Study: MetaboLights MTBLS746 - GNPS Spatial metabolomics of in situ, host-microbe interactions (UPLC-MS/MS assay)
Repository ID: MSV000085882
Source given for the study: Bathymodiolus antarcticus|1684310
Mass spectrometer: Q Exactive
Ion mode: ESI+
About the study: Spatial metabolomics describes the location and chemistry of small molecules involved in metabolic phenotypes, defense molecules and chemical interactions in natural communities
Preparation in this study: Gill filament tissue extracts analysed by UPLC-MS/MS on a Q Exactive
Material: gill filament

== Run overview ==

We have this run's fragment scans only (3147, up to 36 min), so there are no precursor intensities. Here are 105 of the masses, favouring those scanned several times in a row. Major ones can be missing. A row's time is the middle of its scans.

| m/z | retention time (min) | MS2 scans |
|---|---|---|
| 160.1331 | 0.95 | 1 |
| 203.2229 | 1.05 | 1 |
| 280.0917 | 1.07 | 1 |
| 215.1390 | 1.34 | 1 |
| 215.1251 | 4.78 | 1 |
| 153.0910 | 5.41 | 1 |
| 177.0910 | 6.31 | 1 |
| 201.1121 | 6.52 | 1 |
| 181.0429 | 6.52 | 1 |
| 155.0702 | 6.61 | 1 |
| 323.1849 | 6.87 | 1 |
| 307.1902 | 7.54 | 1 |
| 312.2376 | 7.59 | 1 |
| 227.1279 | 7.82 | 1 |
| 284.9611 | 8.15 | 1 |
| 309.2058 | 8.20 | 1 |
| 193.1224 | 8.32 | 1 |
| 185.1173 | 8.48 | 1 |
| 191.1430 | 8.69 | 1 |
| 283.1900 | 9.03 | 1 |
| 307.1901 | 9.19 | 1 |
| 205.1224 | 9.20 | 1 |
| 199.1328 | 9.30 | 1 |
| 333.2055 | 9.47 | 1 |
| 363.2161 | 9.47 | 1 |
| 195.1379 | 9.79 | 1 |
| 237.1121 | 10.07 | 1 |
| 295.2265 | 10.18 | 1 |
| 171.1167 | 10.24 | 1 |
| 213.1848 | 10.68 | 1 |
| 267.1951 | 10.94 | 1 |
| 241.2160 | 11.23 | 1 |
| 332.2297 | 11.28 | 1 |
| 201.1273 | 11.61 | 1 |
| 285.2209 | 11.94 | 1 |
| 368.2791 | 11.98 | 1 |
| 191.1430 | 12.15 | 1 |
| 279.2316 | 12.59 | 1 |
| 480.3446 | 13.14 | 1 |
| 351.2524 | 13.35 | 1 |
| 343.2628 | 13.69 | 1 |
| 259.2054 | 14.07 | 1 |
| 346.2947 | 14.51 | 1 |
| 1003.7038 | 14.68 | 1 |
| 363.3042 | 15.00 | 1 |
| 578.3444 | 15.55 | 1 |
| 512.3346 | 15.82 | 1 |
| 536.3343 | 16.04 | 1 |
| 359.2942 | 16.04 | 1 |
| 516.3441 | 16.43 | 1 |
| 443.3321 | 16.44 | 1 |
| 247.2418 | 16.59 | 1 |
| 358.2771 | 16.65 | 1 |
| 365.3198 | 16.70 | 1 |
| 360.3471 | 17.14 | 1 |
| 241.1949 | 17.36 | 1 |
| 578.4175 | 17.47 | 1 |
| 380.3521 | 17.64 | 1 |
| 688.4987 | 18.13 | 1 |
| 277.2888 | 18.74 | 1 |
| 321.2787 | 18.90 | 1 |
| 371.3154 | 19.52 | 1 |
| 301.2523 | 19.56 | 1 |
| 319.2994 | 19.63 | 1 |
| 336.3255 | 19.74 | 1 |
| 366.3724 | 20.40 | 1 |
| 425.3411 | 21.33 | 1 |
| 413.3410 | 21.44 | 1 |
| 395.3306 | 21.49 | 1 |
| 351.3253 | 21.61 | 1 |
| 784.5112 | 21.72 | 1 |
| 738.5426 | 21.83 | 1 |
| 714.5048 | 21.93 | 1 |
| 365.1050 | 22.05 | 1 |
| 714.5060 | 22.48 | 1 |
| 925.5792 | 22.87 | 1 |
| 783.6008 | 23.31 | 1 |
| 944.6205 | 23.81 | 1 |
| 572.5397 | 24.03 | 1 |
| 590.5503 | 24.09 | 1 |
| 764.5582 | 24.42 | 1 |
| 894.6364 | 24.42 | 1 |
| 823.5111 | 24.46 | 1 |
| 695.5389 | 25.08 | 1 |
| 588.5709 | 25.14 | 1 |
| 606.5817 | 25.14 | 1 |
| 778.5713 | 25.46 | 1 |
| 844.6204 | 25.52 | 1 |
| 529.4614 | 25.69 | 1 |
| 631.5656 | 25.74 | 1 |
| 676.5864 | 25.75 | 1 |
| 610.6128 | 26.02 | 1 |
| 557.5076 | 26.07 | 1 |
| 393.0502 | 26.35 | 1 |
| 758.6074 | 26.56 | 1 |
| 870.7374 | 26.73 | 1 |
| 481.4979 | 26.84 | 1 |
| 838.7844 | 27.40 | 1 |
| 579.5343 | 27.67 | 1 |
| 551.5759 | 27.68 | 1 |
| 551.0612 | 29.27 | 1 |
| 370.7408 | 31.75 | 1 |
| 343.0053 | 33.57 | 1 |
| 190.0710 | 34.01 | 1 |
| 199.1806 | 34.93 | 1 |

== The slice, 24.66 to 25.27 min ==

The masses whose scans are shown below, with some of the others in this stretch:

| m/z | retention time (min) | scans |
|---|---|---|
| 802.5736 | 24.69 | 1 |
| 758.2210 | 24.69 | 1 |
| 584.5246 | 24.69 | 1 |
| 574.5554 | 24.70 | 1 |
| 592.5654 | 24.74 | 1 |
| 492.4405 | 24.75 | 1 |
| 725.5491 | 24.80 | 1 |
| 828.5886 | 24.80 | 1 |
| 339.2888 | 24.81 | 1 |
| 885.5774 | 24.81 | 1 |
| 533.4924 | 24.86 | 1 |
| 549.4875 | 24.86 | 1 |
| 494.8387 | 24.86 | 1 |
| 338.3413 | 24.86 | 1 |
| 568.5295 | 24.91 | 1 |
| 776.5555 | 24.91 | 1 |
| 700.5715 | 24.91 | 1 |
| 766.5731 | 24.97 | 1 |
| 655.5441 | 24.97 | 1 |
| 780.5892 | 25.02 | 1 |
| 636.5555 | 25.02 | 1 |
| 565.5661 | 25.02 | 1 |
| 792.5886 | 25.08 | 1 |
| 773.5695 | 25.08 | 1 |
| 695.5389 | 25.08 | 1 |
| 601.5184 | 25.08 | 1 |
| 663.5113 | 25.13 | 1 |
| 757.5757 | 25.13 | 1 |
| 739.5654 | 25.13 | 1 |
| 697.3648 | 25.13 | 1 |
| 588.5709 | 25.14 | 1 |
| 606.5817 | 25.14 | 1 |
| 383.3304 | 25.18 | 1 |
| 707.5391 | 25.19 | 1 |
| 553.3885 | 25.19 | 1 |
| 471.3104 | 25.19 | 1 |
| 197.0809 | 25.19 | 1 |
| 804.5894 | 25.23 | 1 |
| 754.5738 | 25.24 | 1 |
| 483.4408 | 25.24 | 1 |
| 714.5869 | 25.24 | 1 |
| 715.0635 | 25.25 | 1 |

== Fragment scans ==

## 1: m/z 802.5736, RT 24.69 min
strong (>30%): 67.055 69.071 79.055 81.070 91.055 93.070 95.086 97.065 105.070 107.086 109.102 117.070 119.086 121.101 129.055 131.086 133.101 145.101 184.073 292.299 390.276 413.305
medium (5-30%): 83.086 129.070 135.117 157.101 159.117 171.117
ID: The ion is C47H81NO7P+. Confidence 0.97.
Peaks:
  413.305 = C20H46O6P+
  390.276 = C24H38O4+•
  184.073 = C5H15NO4P+
  171.117 = C13H15+
  159.117 = C12H15+
  157.101 = C12H13+
  145.101 = C11H13+
  135.117 = C10H15+
  133.101 = C10H13+
  131.086 = C10H11+
  129.070 = C10H9+
  129.055 = C6H9O3+
  119.086 = C9H11+
  117.070 = C9H9+
  109.102 = C8H13+
  107.086 = C8H11+
  105.070 = C8H9+
  97.065 = C6H9O+
  95.086 = C7H11+
  93.070 = C7H9+
  91.055 = C7H7+
  83.086 = C6H11+
  81.070 = C6H9+
  79.055 = C6H7+
  69.071 = C5H9+
  67.055 = C5H7+

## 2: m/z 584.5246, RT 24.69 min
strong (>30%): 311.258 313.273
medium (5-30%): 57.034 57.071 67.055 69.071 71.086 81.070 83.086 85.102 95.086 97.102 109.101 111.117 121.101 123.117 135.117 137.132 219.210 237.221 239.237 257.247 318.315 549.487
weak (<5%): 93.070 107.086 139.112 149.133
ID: DG 16:0_16:1, C35H66O5, [M+NH4]+; diacylglycerol by its class-specific fragments.
Peaks:
  318.315 = C22H40N+
  257.247 = C16H33O2+
  239.237 = C16H31O+
  237.221 = C16H29O+
  219.210 = C16H27+
  149.133 = C11H17+
  137.132 = C10H17+
  135.117 = C10H15+
  123.117 = C9H15+
  111.117 = C8H15+
  109.101 = C8H13+
  97.102 = C7H13+
  95.086 = C7H11+
  85.102 = C6H13+
  83.086 = C6H11+
  81.070 = C6H9+
  71.086 = C5H11+
  69.071 = C5H9+
  67.055 = C5H7+
  57.071 = C4H9+
  57.034 = C3H5O+

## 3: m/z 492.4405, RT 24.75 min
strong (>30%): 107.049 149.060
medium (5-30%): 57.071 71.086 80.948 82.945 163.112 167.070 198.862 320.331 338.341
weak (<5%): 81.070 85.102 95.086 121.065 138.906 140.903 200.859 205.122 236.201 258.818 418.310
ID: Likely formula C31H54O3 ([M+NH4]+, ion C31H58NO3+). Confidence 0.99.
Candidates for C31H54O3 [M+NH4]+, with the chance of each:
  octadecyl 3-(3-tert-butyl-4-hydroxyphenyl)propanoate, CCCCCCCCCCCCCCCCCCOC(=O)CCc1ccc(O)c(C(C)(C)C)c1, p=15%
  tetradecyl 3-(3,5-ditert-butyl-4-hydroxyphenyl)propanoate, CCCCCCCCCCCCCCOC(=O)CCc1cc(C(C)(C)C)c(O)c(C(C)(C)C)c1, p=15%
  none of these, p=70%
Peaks:
  338.341 = C22H44NO+
  236.201 = C15H26NO+
  167.070 = C9H11O3+
  163.112 = C11H15O+
  149.060 = C9H9O2+
  107.049 = C7H7O+
  85.102 = C6H13+
  71.086 = C5H11+
  57.071 = C4H9+

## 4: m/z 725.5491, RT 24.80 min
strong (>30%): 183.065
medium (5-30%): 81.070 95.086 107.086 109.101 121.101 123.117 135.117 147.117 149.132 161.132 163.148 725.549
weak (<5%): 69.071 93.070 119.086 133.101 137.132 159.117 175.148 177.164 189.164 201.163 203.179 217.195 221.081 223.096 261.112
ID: Formula candidates: C49H73O4+, score 0.69. If right, neutral C49H72O4, [M+H]+. Under C49H73O4+: peaks explained: 261.112 C15H17O4+, 223.096 C12H15O4+, 183.065 C9H11O4+, 177.164 C13H21+, 175.148 C13H19+, 163.148 C12H19+, 161.132 C12H17+, 149.132 C11H17+, 147.117 C11H15+, 137.132 C10H17+, 135.117 C10H15+, 133.101 C10H13+, 123.117 C9H15+, 109.101 C8H13+, 107.086 C8H11+, 95.086 C7H11+, 93.070 C7H9+, 81.070 C6H9+, 69.071 C5H9+.

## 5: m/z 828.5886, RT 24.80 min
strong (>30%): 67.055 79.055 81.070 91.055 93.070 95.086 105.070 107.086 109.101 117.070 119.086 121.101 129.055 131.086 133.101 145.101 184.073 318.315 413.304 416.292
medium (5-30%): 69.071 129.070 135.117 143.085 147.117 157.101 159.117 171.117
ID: Fragments with one fitting formula: 159.117 C12H15+, 157.101 C12H13+, 147.117 C11H15+, 145.101 C11H13+, 143.085 C11H11+, 135.117 C10H15+, 133.101 C10H13+, 131.086 C10H11+, 129.070 C10H9+, 129.055 C6H9O3+, 119.086 C9H11+, 117.070 C9H9+, 109.101 C8H13+, 107.086 C8H11+, 105.070 C8H9+, 95.086 C7H11+, 93.070 C7H9+, 91.055 C7H7+, 81.070 C6H9+, 79.055 C6H7+, 69.071 C5H9+.

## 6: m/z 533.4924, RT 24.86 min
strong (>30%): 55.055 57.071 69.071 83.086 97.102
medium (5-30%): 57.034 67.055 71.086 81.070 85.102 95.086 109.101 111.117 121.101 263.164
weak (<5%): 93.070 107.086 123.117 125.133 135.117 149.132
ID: Tentative composition C35H65O3+. Another ion of the same compound would help confirm this. Confidence 0.65.
Peaks:
  135.117 = C10H15+
  125.133 = C9H17+
  123.117 = C9H15+
  111.117 = C8H15+
  109.101 = C8H13+
  97.102 = C7H13+
  95.086 = C7H11+
  85.102 = C6H13+
  83.086 = C6H11+
  81.070 = C6H9+
  71.086 = C5H11+
  69.071 = C5H9+
  67.055 = C5H7+
  57.071 = C4H9+
  57.034 = C3H5O+
  55.055 = C4H7+

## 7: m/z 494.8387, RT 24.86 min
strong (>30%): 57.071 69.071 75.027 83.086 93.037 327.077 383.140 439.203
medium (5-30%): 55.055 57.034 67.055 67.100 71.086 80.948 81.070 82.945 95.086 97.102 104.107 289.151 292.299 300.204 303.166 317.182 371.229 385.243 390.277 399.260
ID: Fragments with one fitting formula: 104.107 C5H14NO+, 97.102 C7H13+, 95.086 C7H11+, 83.086 C6H11+, 81.070 C6H9+, 71.086 C5H11+, 69.071 C5H9+, 67.055 C5H7+.

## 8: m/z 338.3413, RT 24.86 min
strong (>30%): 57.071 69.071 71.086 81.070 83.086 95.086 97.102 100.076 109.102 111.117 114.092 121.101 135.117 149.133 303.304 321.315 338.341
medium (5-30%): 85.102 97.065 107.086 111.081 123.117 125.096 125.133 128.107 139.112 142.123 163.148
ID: Likely formula C22H43NO ([M+H]+, ion C22H44NO+). Confidence 0.95.
Peaks:
  338.341 = C22H44NO+ (precursor)
  163.148 = C12H19+
  149.133 = C11H17+
  142.123 = C8H16NO+
  139.112 = C9H15O+
  135.117 = C10H15+
  128.107 = C7H14NO+
  125.133 = C9H17+
  125.096 = C8H13O+
  123.117 = C9H15+
  114.092 = C6H12NO+
  111.117 = C8H15+
  111.081 = C7H11O+
  109.102 = C8H13+
  107.086 = C8H11+
  100.076 = C5H10NO+
  97.102 = C7H13+
  97.065 = C6H9O+
  95.086 = C7H11+
  85.102 = C6H13+
  83.086 = C6H11+
  81.070 = C6H9+
  71.086 = C5H11+
  69.071 = C5H9+
  57.071 = C4H9+

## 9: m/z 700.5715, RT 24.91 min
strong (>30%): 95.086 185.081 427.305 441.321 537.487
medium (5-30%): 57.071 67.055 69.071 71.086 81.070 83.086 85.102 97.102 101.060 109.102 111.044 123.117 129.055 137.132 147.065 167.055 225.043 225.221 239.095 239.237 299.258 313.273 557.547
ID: Tentative composition C40H78NO8+.
Peaks:
  537.487 = C34H65O4+
  427.305 = C24H43O6+
  299.258 = C18H35O3+
  239.237 = C16H31O+
  225.221 = C15H29O+
  185.081 = C9H13O4+
  167.055 = C5H11O6+
  147.065 = C6H11O4+
  137.132 = C10H17+
  129.055 = C6H9O3+
  123.117 = C9H15+
  111.044 = C6H7O2+
  109.102 = C8H13+
  101.060 = C5H9O2+
  97.102 = C7H13+
  95.086 = C7H11+
  85.102 = C6H13+
  83.086 = C6H11+
  81.070 = C6H9+
  71.086 = C5H11+
  69.071 = C5H9+
  67.055 = C5H7+
  57.071 = C4H9+

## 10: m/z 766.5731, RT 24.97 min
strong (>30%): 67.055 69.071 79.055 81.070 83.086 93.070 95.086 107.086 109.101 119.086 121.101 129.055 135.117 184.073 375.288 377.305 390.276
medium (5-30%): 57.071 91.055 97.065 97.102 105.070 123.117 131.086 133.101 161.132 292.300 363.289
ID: The ion is C44H81NO7P+. Confidence 0.92.
Peaks:
  390.276 = C24H38O4+•
  292.300 = C20H38N+
  184.073 = C5H15NO4P+
  161.132 = C12H17+
  135.117 = C10H15+
  133.101 = C10H13+
  131.086 = C10H11+
  129.055 = C6H9O3+
  123.117 = C9H15+
  119.086 = C9H11+
  109.101 = C8H13+
  107.086 = C8H11+
  105.070 = C8H9+
  97.102 = C7H13+
  97.065 = C6H9O+
  95.086 = C7H11+
  93.070 = C7H9+
  91.055 = C7H7+
  83.086 = C6H11+
  81.070 = C6H9+
  79.055 = C6H7+
  69.071 = C5H9+
  67.055 = C5H7+
  57.071 = C4H9+

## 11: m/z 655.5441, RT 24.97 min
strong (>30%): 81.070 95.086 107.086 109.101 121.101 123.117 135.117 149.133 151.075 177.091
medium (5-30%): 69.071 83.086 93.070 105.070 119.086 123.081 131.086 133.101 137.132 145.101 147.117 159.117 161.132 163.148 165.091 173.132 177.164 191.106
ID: Tentative composition C46H71O2+. Confidence 0.56.
Peaks:
  191.106 = C12H15O2+
  177.164 = C13H21+
  177.091 = C11H13O2+
  173.132 = C13H17+
  165.091 = C10H13O2+
  163.148 = C12H19+
  161.132 = C12H17+
  159.117 = C12H15+
  151.075 = C9H11O2+
  149.133 = C11H17+
  147.117 = C11H15+
  145.101 = C11H13+
  137.132 = C10H17+
  135.117 = C10H15+
  133.101 = C10H13+
  131.086 = C10H11+
  123.117 = C9H15+
  123.081 = C8H11O+
  119.086 = C9H11+
  109.101 = C8H13+
  107.086 = C8H11+
  105.070 = C8H9+
  95.086 = C7H11+
  93.070 = C7H9+
  83.086 = C6H11+
  81.070 = C6H9+
  69.071 = C5H9+

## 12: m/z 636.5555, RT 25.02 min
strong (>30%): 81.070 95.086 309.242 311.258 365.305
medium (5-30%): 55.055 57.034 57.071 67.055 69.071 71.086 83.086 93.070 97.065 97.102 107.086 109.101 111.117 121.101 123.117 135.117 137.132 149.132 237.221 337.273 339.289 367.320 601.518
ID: Level 3: DG 36:3 | C39H70O5 | [M+NH4]+.
Peaks:
  237.221 = C16H29O+
  149.132 = C11H17+
  137.132 = C10H17+
  135.117 = C10H15+
  123.117 = C9H15+
  111.117 = C8H15+
  109.101 = C8H13+
  107.086 = C8H11+
  97.102 = C7H13+
  97.065 = C6H9O+
  95.086 = C7H11+
  93.070 = C7H9+
  83.086 = C6H11+
  81.070 = C6H9+
  71.086 = C5H11+
  69.071 = C5H9+
  67.055 = C5H7+
  57.071 = C4H9+
  57.034 = C3H5O+
  55.055 = C4H7+

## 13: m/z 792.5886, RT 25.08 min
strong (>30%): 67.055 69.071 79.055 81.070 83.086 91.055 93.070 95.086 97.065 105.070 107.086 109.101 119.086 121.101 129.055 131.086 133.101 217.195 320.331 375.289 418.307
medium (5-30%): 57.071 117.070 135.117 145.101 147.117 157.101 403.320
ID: Tentative composition C46H83NO7P+. Confidence 0.79.
Peaks:
  418.307 = C26H42O4+•
  217.195 = C16H25+
  157.101 = C12H13+
  147.117 = C11H15+
  145.101 = C11H13+
  135.117 = C10H15+
  133.101 = C10H13+
  131.086 = C10H11+
  129.055 = C6H9O3+
  119.086 = C9H11+
  117.070 = C9H9+
  109.101 = C8H13+
  107.086 = C8H11+
  105.070 = C8H9+
  97.065 = C6H9O+
  95.086 = C7H11+
  93.070 = C7H9+
  91.055 = C7H7+
  83.086 = C6H11+
  81.070 = C6H9+
  79.055 = C6H7+
  69.071 = C5H9+
  67.055 = C5H7+
  57.071 = C4H9+

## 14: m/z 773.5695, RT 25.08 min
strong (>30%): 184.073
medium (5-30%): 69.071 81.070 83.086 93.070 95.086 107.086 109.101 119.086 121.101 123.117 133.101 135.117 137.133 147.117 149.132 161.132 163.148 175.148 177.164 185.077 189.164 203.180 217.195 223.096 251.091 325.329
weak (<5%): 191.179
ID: Fragments with one fitting formula: 163.148 C12H19+, 161.132 C12H17+, 149.132 C11H17+, 147.117 C11H15+, 137.133 C10H17+, 135.117 C10H15+, 133.101 C10H13+, 123.117 C9H15+, 119.086 C9H11+, 109.101 C8H13+, 107.086 C8H11+, 95.086 C7H11+, 93.070 C7H9+, 83.086 C6H11+, 81.070 C6H9+, 69.071 C5H9+.

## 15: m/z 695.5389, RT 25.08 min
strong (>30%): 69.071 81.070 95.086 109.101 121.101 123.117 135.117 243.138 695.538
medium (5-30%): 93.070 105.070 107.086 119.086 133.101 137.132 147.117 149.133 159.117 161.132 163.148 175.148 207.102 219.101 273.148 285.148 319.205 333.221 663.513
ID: Fragments with one fitting formula: 163.148 C12H19+, 161.132 C12H17+, 159.117 C12H15+, 149.133 C11H17+, 147.117 C11H15+, 137.132 C10H17+, 135.117 C10H15+, 133.101 C10H13+, 123.117 C9H15+, 119.086 C9H11+, 109.101 C8H13+, 107.086 C8H11+, 105.070 C8H9+, 95.086 C7H11+, 93.070 C7H9+, 81.070 C6H9+. Formula candidates: C40H75N2O5S+, score 0.08.

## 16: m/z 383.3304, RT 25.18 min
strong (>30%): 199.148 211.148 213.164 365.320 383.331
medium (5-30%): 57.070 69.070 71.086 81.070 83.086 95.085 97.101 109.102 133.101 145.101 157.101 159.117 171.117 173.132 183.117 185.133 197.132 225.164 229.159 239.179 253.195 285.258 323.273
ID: The ion is C27H43O+. Confidence 1.00.
Peaks:
  383.331 = C27H43O+ (precursor)
  285.258 = C21H33+ loss of C6H10O
  253.195 = C19H25+
  239.179 = C18H23+
  229.159 = C16H21O+
  225.164 = C17H21+
  213.164 = C16H21+
  211.148 = C16H19+
  199.148 = C15H19+
  197.132 = C15H17+
  185.133 = C14H17+
  183.117 = C14H15+
  173.132 = C13H17+
  171.117 = C13H15+
  159.117 = C12H15+
  157.101 = C12H13+
  145.101 = C11H13+
  133.101 = C10H13+
  109.102 = C8H13+
  97.101 = C7H13+
  95.085 = C7H11+
  83.086 = C6H11+
  81.070 = C6H9+
  71.086 = C5H11+
  69.070 = C5H9+
  57.070 = C4H9+

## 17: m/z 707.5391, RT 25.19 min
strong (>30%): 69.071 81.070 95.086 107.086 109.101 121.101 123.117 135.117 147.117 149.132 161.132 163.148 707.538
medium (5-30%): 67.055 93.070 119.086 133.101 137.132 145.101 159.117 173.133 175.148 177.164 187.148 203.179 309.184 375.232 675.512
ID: Formula candidates: C49H71O3+, score 0.66; C42H76O6P+, score 0.08. If right, neutral C49H70O3, [M+H]+. Under C49H71O3+: peaks explained: 203.179 C15H23+, 187.148 C14H19+, 177.164 C13H21+, 175.148 C13H19+, 173.133 C13H17+, 163.148 C12H19+, 161.132 C12H17+, 159.117 C12H15+, 149.132 C11H17+, 147.117 C11H15+, 145.101 C11H13+, 137.132 C10H17+, 135.117 C10H15+, 133.101 C10H13+, 123.117 C9H15+, 119.086 C9H11+, 109.101 C8H13+, 107.086 C8H11+, 95.086 C7H11+, 93.070 C7H9+, 81.070 C6H9+, 69.071 C5H9+, 67.055 C5H7+.

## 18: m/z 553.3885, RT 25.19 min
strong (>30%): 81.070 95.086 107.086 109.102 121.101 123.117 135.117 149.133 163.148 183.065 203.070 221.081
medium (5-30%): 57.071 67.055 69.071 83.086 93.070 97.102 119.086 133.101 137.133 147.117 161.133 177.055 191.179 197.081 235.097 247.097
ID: Tentative composition C35H53O5+. Confidence 0.78.
Peaks:
  247.097 = C14H15O4+
  235.097 = C13H15O4+
  221.081 = C12H13O4+
  203.070 = C12H11O3+
  197.081 = C10H13O4+
  191.179 = C14H23+
  183.065 = C9H11O4+
  177.055 = C10H9O3+
  163.148 = C12H19+
  161.133 = C12H17+
  149.133 = C11H17+
  147.117 = C11H15+
  137.133 = C10H17+
  135.117 = C10H15+
  133.101 = C10H13+
  123.117 = C9H15+
  119.086 = C9H11+
  109.102 = C8H13+
  107.086 = C8H11+
  97.102 = C7H13+
  95.086 = C7H11+
  93.070 = C7H9+
  83.086 = C6H11+
  81.070 = C6H9+
  69.071 = C5H9+
  67.055 = C5H7+
  57.071 = C4H9+

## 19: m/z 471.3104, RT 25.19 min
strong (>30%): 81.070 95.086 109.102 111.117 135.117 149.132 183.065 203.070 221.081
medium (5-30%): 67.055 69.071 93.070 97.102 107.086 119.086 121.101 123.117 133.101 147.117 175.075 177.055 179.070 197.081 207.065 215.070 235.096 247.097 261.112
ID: Tentative composition C29H43O5+. Confidence 0.90.
Peaks:
  261.112 = C15H17O4+
  247.097 = C14H15O4+
  235.096 = C13H15O4+
  221.081 = C12H13O4+
  215.070 = C13H11O3+
  203.070 = C12H11O3+
  197.081 = C10H13O4+
  183.065 = C9H11O4+
  179.070 = C10H11O3+
  177.055 = C10H9O3+
  175.075 = C11H11O2+
  149.132 = C11H17+
  147.117 = C11H15+
  135.117 = C10H15+
  133.101 = C10H13+
  123.117 = C9H15+
  119.086 = C9H11+
  111.117 = C8H15+
  109.102 = C8H13+
  107.086 = C8H11+
  97.102 = C7H13+
  95.086 = C7H11+
  93.070 = C7H9+
  81.070 = C6H9+
  69.071 = C5H9+
  67.055 = C5H7+

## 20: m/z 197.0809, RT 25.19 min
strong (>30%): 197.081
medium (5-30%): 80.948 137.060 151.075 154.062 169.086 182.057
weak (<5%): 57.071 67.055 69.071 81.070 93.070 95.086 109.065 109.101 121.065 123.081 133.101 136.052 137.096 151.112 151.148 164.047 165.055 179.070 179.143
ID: The ion is C10H13O4+. Confidence 1.00.
Peaks:
  197.081 = C10H13O4+ (precursor)
  182.057 = C9H10O4+•
  179.070 = C10H11O3+ loss of H2O
  169.086 = C9H13O3+ loss of CO
  154.062 = C8H10O3+•
  151.075 = C9H11O2+ loss of CH2O2
  137.060 = C8H9O2+ loss of C2H4O2
  123.081 = C8H11O+ loss of C2H2O3
  109.101 = C8H13+ loss of C2O4
  109.065 = C7H9O+ loss of C3H4O3
  95.086 = C7H11+
  81.070 = C6H9+

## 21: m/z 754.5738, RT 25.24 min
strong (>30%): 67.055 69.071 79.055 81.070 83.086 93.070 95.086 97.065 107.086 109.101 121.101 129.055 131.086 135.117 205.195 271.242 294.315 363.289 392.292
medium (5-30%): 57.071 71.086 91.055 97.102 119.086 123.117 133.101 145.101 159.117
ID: The ion is C43H81NO7P+. Confidence 1.00.
Peaks:
  392.292 = C24H40O4+•
  271.242 = C20H31+
  205.195 = C15H25+
  159.117 = C12H15+
  145.101 = C11H13+
  135.117 = C10H15+
  133.101 = C10H13+
  131.086 = C10H11+
  129.055 = C6H9O3+
  123.117 = C9H15+
  119.086 = C9H11+
  109.101 = C8H13+
  107.086 = C8H11+
  97.102 = C7H13+
  97.065 = C6H9O+
  95.086 = C7H11+
  93.070 = C7H9+
  91.055 = C7H7+
  83.086 = C6H11+
  81.070 = C6H9+
  79.055 = C6H7+
  71.086 = C5H11+
  69.071 = C5H9+
  67.055 = C5H7+
  57.071 = C4H9+

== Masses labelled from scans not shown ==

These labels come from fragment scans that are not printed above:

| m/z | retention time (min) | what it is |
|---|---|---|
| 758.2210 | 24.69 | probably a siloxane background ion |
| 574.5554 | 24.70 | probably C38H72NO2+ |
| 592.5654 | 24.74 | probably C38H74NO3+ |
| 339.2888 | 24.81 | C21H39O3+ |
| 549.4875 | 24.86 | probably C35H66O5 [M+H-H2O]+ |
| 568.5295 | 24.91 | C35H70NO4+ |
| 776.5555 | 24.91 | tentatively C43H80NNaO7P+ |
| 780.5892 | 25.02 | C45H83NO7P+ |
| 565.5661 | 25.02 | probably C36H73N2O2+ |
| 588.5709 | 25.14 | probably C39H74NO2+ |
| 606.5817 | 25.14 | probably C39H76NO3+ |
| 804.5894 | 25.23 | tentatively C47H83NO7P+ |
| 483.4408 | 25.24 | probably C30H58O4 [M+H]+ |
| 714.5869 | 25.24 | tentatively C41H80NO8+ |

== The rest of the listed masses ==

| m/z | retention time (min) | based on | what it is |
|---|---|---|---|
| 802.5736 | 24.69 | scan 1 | C47H81NO7P+ |
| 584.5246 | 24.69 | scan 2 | DG 16:0_16:1, C35H66O5 [M+NH4]+ |
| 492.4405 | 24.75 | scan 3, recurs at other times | probably C31H54O3 [M+NH4]+ (perhaps background, or a peak's tail) |
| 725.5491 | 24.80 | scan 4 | no label |
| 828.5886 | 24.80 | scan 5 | no label |
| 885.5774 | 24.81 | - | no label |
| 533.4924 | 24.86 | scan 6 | tentatively C35H65O3+ |
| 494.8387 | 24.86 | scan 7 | no label |
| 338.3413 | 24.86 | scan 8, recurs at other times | probably C22H43NO [M+H]+ (perhaps background, or a peak's tail) |
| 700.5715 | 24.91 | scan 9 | tentatively C40H78NO8+ |
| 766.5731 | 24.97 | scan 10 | C44H81NO7P+ |
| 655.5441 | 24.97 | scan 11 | tentatively C46H71O2+ |
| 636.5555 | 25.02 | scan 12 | DG 36:3, C39H70O5 [M+NH4]+ |
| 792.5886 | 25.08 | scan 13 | tentatively C46H83NO7P+ |
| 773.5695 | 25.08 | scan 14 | no label |
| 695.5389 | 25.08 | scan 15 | no label |
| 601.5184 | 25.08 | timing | probably [M+H-H2O]+ of the molecule that gives 636.5555 (DG 36:3) |
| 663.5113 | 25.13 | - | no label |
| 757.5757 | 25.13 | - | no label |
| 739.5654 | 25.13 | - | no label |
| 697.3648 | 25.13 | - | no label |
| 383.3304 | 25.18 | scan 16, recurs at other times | C27H43O+ (perhaps background, or a peak's tail) |
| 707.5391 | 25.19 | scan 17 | no label |
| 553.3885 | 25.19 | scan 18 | tentatively C35H53O5+ |
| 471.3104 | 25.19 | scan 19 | tentatively C29H43O5+ |
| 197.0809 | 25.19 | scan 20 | C10H13O4+ |
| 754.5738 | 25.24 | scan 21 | C43H81NO7P+ |
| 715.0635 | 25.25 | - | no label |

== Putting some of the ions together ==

- At 25.02 min, 2 masses probably come from one molecule, DG 36:3 (C39H70O5): 636.5555 [M+NH4]+ and 601.5184 [M+H-H2O]+.